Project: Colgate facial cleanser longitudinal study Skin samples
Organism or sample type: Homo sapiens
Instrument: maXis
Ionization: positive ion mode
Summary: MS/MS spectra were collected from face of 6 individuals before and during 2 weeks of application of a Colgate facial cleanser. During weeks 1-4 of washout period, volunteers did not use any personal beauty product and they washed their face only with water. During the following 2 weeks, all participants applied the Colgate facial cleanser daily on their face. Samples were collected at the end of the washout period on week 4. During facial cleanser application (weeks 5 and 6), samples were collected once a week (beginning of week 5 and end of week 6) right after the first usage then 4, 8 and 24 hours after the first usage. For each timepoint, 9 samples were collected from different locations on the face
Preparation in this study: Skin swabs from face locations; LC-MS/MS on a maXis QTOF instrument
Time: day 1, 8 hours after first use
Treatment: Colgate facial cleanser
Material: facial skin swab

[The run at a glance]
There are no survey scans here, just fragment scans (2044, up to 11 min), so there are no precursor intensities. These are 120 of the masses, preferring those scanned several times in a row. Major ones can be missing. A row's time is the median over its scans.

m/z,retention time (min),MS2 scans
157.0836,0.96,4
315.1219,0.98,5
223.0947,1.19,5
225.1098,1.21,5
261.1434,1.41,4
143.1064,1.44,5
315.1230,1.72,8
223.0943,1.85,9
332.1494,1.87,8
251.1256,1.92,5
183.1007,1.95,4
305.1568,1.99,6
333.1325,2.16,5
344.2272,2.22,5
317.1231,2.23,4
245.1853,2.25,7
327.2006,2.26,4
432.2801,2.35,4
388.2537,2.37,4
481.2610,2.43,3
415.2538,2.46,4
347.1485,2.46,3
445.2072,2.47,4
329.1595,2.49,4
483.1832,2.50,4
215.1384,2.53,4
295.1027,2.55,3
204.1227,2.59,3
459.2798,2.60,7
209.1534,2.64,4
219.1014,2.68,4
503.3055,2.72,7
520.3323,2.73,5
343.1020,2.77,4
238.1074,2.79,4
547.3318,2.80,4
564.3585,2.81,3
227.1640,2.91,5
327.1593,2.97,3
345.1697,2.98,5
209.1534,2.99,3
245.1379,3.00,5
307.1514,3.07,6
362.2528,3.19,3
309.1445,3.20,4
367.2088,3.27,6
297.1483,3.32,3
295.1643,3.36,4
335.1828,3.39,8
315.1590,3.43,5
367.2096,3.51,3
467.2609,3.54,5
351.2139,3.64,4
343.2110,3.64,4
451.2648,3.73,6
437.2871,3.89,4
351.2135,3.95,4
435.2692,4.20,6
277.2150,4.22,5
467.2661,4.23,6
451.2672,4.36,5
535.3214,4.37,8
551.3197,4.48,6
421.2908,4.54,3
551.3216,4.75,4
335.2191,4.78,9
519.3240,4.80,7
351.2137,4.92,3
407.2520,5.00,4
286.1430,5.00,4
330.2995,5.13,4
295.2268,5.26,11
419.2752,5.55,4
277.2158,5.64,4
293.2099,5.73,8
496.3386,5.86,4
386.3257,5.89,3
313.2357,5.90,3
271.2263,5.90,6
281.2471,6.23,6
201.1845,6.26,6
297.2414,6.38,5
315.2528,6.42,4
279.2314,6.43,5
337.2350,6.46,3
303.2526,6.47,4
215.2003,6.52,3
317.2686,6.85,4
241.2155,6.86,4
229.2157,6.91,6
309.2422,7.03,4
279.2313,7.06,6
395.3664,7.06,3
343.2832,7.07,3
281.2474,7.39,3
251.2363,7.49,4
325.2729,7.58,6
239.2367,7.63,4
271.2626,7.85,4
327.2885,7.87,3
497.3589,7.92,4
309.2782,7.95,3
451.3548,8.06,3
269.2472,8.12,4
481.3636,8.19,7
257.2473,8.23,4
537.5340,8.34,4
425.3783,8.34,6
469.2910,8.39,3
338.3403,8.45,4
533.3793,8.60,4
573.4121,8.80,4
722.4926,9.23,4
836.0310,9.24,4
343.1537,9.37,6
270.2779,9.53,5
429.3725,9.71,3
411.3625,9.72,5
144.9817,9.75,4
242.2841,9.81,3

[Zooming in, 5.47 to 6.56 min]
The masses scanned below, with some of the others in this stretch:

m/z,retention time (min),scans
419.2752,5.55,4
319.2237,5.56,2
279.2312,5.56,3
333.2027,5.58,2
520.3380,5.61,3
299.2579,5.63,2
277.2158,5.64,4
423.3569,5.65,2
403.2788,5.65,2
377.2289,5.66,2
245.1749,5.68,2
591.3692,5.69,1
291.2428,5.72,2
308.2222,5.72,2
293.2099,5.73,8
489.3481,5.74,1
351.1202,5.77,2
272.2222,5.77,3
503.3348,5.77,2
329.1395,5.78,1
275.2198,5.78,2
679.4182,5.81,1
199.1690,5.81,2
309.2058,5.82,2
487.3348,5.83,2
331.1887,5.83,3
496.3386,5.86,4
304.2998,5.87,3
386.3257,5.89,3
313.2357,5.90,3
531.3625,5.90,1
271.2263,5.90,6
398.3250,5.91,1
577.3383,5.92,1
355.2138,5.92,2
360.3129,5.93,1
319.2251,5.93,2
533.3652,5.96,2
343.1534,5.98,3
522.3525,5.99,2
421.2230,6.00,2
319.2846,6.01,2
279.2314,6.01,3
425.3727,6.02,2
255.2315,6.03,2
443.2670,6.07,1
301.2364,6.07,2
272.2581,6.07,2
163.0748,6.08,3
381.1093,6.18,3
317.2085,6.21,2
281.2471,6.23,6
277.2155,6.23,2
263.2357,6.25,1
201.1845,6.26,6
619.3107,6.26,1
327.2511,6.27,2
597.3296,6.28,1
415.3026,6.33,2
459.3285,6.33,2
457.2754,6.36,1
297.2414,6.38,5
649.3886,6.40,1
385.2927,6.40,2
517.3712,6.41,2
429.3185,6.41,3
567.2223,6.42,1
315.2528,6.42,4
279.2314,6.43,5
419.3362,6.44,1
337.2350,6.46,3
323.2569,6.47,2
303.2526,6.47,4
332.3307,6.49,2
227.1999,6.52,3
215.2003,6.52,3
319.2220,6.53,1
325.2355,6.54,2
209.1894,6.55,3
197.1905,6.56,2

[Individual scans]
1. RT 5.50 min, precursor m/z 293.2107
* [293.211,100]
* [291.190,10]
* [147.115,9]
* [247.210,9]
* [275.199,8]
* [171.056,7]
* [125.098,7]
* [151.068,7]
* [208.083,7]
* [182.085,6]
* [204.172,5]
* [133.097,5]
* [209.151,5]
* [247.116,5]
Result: C18H29O3+; most likely C18H28O3 as [M+H]+. No structure assigned.

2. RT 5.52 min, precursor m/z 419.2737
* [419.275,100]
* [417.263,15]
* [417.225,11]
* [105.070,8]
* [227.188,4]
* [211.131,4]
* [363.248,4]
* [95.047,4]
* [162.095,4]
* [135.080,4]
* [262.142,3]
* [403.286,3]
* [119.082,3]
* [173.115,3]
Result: Low-mass fragments fit 105.070 C8H9+. No confident formula. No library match.

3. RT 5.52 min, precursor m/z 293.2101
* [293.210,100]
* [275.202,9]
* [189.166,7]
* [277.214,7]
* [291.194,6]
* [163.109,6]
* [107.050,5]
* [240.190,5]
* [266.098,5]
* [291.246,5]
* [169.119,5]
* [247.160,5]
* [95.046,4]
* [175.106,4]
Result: C18H29O3+; most likely C18H28O3 as [M+H]+. No structure assigned.

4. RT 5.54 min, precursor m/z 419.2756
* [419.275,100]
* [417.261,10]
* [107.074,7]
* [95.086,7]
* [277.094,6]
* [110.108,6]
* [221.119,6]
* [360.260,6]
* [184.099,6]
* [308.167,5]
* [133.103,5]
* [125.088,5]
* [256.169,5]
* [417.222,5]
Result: Tentative composition C25H39O5+. This scan alone may not settle the call.

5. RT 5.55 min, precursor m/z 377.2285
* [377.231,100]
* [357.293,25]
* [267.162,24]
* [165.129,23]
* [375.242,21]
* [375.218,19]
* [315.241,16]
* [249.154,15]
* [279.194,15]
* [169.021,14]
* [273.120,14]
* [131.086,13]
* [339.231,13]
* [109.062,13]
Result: Tentative composition C22H33O5+. This scan alone may not settle the call.

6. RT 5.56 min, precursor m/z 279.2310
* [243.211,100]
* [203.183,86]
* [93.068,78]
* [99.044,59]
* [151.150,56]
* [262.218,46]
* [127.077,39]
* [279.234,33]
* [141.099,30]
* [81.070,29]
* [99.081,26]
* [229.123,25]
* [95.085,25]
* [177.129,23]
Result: The ion is C18H31O2+. Much of the strong signal is not assigned to this ion.

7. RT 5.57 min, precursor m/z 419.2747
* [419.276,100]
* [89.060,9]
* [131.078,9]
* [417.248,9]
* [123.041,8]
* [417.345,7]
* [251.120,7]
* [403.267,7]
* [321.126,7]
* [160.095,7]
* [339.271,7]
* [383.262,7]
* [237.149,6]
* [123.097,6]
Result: Tentative composition C25H39O5+. This scan alone may not settle the call.

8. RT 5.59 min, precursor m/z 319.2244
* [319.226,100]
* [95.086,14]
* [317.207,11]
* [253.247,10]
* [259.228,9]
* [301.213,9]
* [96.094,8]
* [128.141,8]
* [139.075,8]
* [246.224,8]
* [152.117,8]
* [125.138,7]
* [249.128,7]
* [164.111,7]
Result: Tentative composition C20H31O3+. This scan alone may not settle the call.

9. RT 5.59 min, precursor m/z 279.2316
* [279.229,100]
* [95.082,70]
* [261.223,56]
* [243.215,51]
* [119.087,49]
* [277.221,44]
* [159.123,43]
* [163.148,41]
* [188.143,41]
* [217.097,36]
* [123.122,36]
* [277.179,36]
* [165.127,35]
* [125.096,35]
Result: Low-mass fragments fit 163.148 C12H19+, 119.087 C9H11+. No confident formula. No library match.

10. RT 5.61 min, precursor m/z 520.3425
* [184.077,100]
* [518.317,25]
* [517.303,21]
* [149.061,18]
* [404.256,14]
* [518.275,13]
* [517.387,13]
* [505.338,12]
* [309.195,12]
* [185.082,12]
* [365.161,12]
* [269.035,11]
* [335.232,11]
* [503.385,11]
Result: A weak lead: LPC 18:2, C26H50NO7P, [M+H]+. This scan alone may not settle the call.
Annotated peaks: m/z 149.061 C9H9O2+ | m/z 184.077 C12H10NO+ | m/z 335.232 C17H36O4P+ | m/z 404.256 C20H39NO5P+

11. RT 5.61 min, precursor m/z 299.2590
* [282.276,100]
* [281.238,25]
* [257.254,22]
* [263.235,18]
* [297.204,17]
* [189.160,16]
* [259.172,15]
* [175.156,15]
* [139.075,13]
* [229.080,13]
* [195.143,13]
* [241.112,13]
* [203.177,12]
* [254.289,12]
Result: No confident formula. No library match.

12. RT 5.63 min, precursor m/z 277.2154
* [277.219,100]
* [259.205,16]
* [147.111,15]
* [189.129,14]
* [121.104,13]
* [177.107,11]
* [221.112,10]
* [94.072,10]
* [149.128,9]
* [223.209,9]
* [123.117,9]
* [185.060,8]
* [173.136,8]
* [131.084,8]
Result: Losses from the precursor: H2O to 259.205. Low-mass fragments fit 123.117 C9H15+. No confident formula. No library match.

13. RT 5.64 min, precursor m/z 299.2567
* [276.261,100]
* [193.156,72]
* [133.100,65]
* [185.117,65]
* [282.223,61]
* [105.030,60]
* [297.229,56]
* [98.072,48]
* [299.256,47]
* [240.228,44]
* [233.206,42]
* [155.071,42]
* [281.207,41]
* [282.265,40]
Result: Tentative composition C18H35O3+. This ion alone may not settle the call. Much of the strong signal is not assigned to this ion.

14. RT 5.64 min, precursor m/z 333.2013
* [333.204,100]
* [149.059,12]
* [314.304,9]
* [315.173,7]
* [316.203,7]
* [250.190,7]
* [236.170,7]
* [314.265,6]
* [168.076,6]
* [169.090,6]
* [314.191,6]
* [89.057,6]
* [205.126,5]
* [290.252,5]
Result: The ion is C18H30NaO4+. This ion alone may not settle the call.

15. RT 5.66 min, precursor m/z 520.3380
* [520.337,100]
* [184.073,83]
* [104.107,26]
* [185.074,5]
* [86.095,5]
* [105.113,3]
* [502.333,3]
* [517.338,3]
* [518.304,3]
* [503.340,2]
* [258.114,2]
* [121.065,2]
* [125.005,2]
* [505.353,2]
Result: Fragments are those of a lysophosphatidylcholine. Mass fits LPC 18:2, C26H50NO7P, as [M+H]+.
Annotated peaks: m/z 86.095 C5H12N+ | m/z 104.107 C5H14NO+ | m/z 184.073 C5H15NO4P+ | m/z 520.337 C26H51NO7P+ precursor

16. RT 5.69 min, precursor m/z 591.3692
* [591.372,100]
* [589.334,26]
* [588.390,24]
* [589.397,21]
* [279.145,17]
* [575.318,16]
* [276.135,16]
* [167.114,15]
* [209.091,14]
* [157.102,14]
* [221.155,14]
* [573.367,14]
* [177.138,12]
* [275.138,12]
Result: Tentative composition C28H56NaO11+. This ion alone may not settle the call.

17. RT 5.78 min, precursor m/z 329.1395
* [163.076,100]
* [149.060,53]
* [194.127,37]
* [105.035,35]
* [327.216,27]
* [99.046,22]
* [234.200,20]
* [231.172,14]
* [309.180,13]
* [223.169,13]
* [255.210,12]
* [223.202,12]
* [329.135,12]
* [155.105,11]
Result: Tentative composition C19H21O5+.

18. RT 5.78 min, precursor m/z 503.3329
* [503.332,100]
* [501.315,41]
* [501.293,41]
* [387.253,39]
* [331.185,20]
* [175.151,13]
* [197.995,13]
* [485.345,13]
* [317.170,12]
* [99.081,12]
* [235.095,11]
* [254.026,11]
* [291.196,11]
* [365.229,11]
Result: Tentative composition C28H48NaO6+. This scan alone may not settle the call.

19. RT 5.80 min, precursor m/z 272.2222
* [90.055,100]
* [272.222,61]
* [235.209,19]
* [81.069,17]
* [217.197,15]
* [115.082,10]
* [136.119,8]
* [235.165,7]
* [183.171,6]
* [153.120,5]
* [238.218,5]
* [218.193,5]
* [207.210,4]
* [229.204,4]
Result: C15H30NO3+; most likely C15H29NO3 as [M+H]+. No structure assigned. Class: Carboxylic acids and derivatives.
Annotated peaks: m/z 81.069 C6H9+ | m/z 90.055 C3H8NO2+ | m/z 272.222 C15H30NO3+ precursor
Candidates for C15H29NO3 [M+H]+, with the chance of each: N-Dodecanoyl-N-methylglycine, CCCCCCCCCCCC(=O)N(C)CC(=O)O (0.24) | 2-(dodecanoylamino)propanoic acid, CCCCCCCCCCCC(=O)NC(C)C(=O)O (0.03) | other (0.73)

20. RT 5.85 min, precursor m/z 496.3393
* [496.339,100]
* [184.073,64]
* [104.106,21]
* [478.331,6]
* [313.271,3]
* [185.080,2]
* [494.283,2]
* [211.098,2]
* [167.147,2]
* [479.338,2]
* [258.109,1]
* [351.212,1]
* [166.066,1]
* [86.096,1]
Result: Level 3: LPC 16:0 | C24H50NO7P | [M+H]+.
Annotated peaks: m/z 104.106 C5H14NO+ | m/z 184.073 C5H15NO4P+ | m/z 313.271 C19H37O3+ | m/z 478.331 C24H49NO6P+ | m/z 496.339 C24H51NO7P+ precursor

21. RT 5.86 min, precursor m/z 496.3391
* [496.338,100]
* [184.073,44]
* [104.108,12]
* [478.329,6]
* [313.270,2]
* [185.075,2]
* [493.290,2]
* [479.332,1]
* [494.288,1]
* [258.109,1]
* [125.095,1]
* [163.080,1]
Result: [M+H]+ of LPC 16:0, C24H50NO7P (rule-based lipid annotation).
Annotated peaks: m/z 104.108 C5H14NO+ | m/z 184.073 C5H15NO4P+ | m/z 478.329 C24H49NO6P+ | m/z 496.338 C24H51NO7P+ precursor

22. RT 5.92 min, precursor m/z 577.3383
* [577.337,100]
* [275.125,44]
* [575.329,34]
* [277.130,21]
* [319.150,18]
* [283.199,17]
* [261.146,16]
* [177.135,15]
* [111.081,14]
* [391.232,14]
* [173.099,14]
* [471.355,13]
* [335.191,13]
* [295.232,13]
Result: Low-mass fragments fit 111.081 C7H11O+. No confident formula. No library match.

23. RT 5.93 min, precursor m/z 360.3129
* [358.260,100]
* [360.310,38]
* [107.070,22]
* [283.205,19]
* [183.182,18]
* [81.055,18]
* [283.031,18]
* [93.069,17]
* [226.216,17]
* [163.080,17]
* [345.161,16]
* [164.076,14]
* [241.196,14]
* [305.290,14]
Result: Tentative composition C20H42NO4+. This scan alone may not settle the call. Much of the strong signal is not assigned to this ion.

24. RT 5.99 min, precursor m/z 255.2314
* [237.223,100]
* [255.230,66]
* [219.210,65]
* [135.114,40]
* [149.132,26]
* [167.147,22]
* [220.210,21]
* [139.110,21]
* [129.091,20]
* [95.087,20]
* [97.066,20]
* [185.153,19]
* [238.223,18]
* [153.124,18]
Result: The ion is C16H31O2+.
Annotated peaks: m/z 97.066 C6H9O+ | m/z 129.091 C7H13O2+ | m/z 139.110 C9H15O+ | m/z 185.153 C11H21O2+ | m/z 219.210 C16H27+ | m/z 237.223 C16H29O+ | m/z 255.230 C16H31O2+ precursor

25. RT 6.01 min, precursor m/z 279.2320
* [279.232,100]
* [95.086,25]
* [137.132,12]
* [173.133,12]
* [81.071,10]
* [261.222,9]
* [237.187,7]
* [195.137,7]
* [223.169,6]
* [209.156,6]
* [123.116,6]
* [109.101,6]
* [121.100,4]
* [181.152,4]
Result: The ion is C18H31O2+.
Annotated peaks: m/z 81.071 C6H9+ | m/z 95.086 C7H11+ | m/z 109.101 C8H13+ | m/z 123.116 C9H15+ | m/z 137.132 C10H17+ | m/z 195.137 C12H19O2+ | m/z 223.169 C14H23O2+ | m/z 261.222 C18H29O+ | m/z 279.232 C18H31O2+ precursor

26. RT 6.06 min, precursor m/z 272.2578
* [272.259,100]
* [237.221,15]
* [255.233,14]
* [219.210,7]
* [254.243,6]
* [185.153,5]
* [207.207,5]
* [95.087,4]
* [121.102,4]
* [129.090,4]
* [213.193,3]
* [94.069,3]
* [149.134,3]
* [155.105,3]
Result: The ion is C16H34NO2+.
Annotated peaks: m/z 95.087 C7H11+ | m/z 121.102 C9H13+ | m/z 129.090 C7H13O2+ | m/z 185.153 C11H21O2+ | m/z 219.210 C16H27+ | m/z 237.221 C16H29O+ | m/z 255.233 C16H31O2+ | m/z 272.259 C16H34NO2+ precursor

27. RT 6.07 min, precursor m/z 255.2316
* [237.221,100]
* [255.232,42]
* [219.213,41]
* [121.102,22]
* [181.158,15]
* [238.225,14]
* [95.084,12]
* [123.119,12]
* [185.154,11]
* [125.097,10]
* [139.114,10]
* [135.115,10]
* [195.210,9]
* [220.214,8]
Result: The ion is C16H31O2+.
Annotated peaks: m/z 95.084 C7H11+ | m/z 125.097 C8H13O+ | m/z 135.115 C10H15+ | m/z 181.158 C12H21O+ | m/z 185.154 C11H21O2+ | m/z 195.210 C14H27+ | m/z 237.221 C16H29O+ | m/z 255.232 C16H31O2+ precursor
Candidates for C16H30O2 [M+H]+, with the chance of each: 5-Dodecyldihydro-2(3H)-furanone, CCCCCCCCCCCCC1CCC(=O)O1 (0.10) | other (0.90)

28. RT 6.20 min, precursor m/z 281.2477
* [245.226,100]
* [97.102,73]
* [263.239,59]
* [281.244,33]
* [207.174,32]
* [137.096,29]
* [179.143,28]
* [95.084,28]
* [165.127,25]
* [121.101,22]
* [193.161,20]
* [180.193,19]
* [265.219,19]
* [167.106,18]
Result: The ion is C18H33O2+.
Annotated peaks: m/z 95.084 C7H11+ | m/z 97.102 C7H13+ | m/z 121.101 C9H13+ | m/z 137.096 C9H13O+ | m/z 165.127 C11H17O+ | m/z 167.106 C10H15O2+ | m/z 179.143 C12H19O+ | m/z 207.174 C14H23O+ | m/z 245.226 C18H29+ | m/z 281.244 C18H33O2+ precursor

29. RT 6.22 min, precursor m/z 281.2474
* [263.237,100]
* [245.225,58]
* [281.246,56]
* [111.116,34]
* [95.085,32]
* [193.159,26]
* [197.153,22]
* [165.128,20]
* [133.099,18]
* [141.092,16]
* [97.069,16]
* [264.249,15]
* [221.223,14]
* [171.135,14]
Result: The ion is C18H33O2+.
Annotated peaks: m/z 95.085 C7H11+ | m/z 111.116 C8H15+ | m/z 141.092 C8H13O2+ | m/z 165.128 C11H17O+ | m/z 193.159 C13H21O+ | m/z 197.153 C12H21O2+ | m/z 245.225 C18H29+ | m/z 263.237 C18H31O+ | m/z 281.246 C18H33O2+ precursor

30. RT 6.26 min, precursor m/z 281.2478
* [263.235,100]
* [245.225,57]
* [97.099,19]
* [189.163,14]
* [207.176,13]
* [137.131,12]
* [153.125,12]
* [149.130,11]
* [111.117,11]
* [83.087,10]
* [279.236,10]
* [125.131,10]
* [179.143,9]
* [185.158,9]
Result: The ion is C18H33O2+. Class: Fatty Acyls.
Annotated peaks: m/z 83.087 C6H11+ | m/z 111.117 C8H15+ | m/z 137.131 C10H17+ | m/z 179.143 C12H19O+ | m/z 207.176 C14H23O+ | m/z 245.225 C18H29+ | m/z 263.235 C18H31O+

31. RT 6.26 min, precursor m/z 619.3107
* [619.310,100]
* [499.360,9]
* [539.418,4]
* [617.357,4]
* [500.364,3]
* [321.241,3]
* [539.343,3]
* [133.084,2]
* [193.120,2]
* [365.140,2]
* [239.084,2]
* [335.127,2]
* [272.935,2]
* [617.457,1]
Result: Losses from the precursor: HPO3 to 539.343. No confident formula. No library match.

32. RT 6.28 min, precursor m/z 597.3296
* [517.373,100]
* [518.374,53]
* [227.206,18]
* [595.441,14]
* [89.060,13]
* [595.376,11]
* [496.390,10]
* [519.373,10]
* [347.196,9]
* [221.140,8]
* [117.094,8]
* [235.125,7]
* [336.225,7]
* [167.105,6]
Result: [M+Na]+ of C26H54O11S; a weak lead is CCCCCCCCCCCCOCCOCCOCCOCCOCCOCCOCCOS(=O)(=O)O or something close to it. Class: Organic sulfuric acids and derivatives. This scan alone may not settle the call.
Annotated peaks: m/z 89.060 C4H9O2+ | m/z 517.373 C26H54NaO8+

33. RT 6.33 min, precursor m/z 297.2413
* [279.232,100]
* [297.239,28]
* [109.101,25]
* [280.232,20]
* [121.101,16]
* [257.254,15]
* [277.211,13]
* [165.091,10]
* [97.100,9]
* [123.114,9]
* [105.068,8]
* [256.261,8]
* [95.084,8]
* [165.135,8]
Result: The ion is C18H33O3+.
Annotated peaks: m/z 97.100 C7H13+ | m/z 109.101 C8H13+ | m/z 121.101 C9H13+ | m/z 279.232 C18H31O2+ | m/z 297.239 C18H33O3+ precursor

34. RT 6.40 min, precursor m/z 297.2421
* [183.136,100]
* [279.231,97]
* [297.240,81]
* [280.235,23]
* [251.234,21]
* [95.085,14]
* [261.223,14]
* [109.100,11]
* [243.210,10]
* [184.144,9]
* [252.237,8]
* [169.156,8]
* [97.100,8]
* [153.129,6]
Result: The ion is C18H33O3+.
Annotated peaks: m/z 95.085 C7H11+ | m/z 97.100 C7H13+ | m/z 109.100 C8H13+ | m/z 183.136 C11H19O2+ | m/z 243.210 C18H27+ | m/z 261.223 C18H29O+ | m/z 279.231 C18H31O2+ | m/z 297.240 C18H33O3+ precursor

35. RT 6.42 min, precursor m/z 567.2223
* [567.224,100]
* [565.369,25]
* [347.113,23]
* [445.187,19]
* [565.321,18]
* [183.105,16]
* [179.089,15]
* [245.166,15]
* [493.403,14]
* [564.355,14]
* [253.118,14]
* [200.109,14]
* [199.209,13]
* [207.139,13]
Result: Tentative composition C29H36NaO10+. This scan alone may not settle the call.

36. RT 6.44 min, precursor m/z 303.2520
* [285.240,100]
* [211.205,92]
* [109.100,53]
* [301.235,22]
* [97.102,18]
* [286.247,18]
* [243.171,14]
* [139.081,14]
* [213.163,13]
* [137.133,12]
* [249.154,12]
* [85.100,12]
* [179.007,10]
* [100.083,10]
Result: C17H34O4, [M+H]+: MG 14:0 or an isomer (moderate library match). Belongs to monoacylglycerol.
Annotated peaks: m/z 85.100 C6H13+ | m/z 97.102 C7H13+ | m/z 109.100 C8H13+ | m/z 137.133 C10H17+ | m/z 211.205 C14H27O+ | m/z 285.240 C17H33O3+

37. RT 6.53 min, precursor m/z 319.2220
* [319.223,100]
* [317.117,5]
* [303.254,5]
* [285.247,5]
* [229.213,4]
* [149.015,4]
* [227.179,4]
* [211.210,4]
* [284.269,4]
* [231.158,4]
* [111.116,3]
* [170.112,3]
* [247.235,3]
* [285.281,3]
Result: Tentative composition C18H32NaO3+. This scan alone may not settle the call.

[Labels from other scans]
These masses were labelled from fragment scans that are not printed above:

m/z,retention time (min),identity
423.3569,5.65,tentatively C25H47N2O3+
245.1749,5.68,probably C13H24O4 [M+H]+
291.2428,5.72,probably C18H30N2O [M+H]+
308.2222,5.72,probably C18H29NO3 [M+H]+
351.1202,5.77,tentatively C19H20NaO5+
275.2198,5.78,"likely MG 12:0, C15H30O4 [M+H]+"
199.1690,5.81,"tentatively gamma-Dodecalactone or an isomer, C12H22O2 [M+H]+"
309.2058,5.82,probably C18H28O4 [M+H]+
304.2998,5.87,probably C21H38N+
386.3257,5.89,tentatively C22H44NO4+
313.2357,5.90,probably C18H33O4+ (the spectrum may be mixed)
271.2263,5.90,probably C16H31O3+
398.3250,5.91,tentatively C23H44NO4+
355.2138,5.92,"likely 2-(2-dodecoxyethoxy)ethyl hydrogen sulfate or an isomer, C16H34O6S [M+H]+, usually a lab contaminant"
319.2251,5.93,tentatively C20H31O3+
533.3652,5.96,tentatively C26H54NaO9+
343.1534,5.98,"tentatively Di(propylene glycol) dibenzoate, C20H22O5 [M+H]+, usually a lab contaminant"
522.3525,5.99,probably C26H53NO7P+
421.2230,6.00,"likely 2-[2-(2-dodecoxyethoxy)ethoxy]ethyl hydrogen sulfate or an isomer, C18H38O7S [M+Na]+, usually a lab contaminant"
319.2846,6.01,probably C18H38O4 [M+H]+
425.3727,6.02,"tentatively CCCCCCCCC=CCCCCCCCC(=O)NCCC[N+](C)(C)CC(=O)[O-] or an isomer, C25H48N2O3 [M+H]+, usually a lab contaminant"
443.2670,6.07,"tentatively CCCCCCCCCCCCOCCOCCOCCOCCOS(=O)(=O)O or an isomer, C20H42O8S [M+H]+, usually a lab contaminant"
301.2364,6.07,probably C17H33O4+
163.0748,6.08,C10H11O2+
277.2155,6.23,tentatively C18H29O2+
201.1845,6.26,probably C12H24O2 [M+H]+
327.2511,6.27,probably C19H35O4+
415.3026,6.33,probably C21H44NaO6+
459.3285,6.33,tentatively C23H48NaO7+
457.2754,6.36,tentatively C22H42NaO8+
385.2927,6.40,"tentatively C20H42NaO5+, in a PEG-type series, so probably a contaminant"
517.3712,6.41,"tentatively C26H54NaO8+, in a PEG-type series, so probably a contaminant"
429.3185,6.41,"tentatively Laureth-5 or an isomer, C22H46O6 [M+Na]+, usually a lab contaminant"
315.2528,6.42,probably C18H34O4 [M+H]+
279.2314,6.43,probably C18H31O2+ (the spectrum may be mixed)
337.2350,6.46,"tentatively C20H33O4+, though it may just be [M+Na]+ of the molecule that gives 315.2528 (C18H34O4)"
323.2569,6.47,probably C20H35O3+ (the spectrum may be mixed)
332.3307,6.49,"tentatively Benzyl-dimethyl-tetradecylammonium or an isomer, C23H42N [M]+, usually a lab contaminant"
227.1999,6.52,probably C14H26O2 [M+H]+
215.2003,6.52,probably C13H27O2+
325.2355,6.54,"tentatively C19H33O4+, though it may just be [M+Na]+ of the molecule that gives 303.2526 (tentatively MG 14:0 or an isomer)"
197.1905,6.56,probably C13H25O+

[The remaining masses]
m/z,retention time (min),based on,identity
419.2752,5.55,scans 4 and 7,tentatively C25H39O5+
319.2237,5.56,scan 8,tentatively C20H31O3+
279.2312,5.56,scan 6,probably C18H31O2+ (the spectrum may be mixed)
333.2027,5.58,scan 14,probably C18H30NaO4+
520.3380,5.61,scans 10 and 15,"LPC 18:2, C26H50NO7P [M+H]+"
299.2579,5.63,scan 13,tentatively C18H35O3+ (the spectrum may be mixed)
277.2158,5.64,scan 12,no label
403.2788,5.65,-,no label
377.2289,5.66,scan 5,tentatively C22H33O5+
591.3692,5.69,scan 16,tentatively C28H56NaO11+
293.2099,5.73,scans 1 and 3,probably C18H28O3 [M+H]+
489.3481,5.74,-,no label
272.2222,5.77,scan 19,probably C15H29NO3 [M+H]+
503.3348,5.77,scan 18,tentatively C28H48NaO6+
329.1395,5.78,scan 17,tentatively C19H21O5+
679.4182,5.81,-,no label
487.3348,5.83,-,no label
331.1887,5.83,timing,probably [M+Na]+ of the molecule that gives 309.2058 (C18H28O4)
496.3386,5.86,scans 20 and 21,"LPC 16:0, C24H50NO7P [M+H]+"
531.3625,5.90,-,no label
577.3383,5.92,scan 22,no label
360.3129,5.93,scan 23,tentatively C20H42NO4+ (the spectrum may be mixed)
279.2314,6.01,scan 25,C18H31O2+
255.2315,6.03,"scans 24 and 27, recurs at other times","C16H31O2+ (perhaps background, or a peak's tail)"
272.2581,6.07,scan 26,C16H34NO2+
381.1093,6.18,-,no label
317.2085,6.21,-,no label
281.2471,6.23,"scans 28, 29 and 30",C18H33O2+
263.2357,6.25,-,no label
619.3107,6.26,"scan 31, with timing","probably [M+2Na-H]+ of the molecule that gives 597.3296 (tentatively CCCCCCCCCCCCOCCOCCOCCOCCOCCOCCOCCOS(=O)(=O)O or an isomer), usually a lab contaminant"
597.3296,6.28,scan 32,"tentatively CCCCCCCCCCCCOCCOCCOCCOCCOCCOCCOCCOS(=O)(=O)O or an isomer, C26H54O11S [M+Na]+, usually a lab contaminant"
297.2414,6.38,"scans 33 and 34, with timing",probably [M+H-H2O]+ of the molecule that gives 315.2528 (C18H34O4)
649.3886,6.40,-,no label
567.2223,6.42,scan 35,tentatively C29H36NaO10+
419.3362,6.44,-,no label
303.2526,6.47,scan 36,"tentatively MG 14:0 or an isomer, C17H34O4 [M+H]+"
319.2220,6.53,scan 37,tentatively C18H32NaO3+
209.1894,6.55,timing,probably [M+H-H2O]+ of the molecule that gives 227.1999 (C14H26O2)

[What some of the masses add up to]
- At 5.82 min, 2 masses probably come from one molecule, C18H28O4: 309.2058 [M+H]+ and 331.1887 [M+Na]+.
- At 6.28 min, 2 masses probably come from one molecule, tentatively CCCCCCCCCCCCOCCOCCOCCOCCOCCOCCOCCOS(=O)(=O)O or an isomer (C26H54O11S), usually a lab contaminant: 597.3296 [M+Na]+ and 619.3107 [M+2Na-H]+.
- At 6.42 min, 2 masses probably come from one molecule, C18H34O4: 315.2528 [M+H]+ and 297.2414 [M+H-H2O]+.
- At 6.52 min, 2 masses probably come from one molecule, C14H26O2: 227.1999 [M+H]+ and 209.1894 [M+H-H2O]+.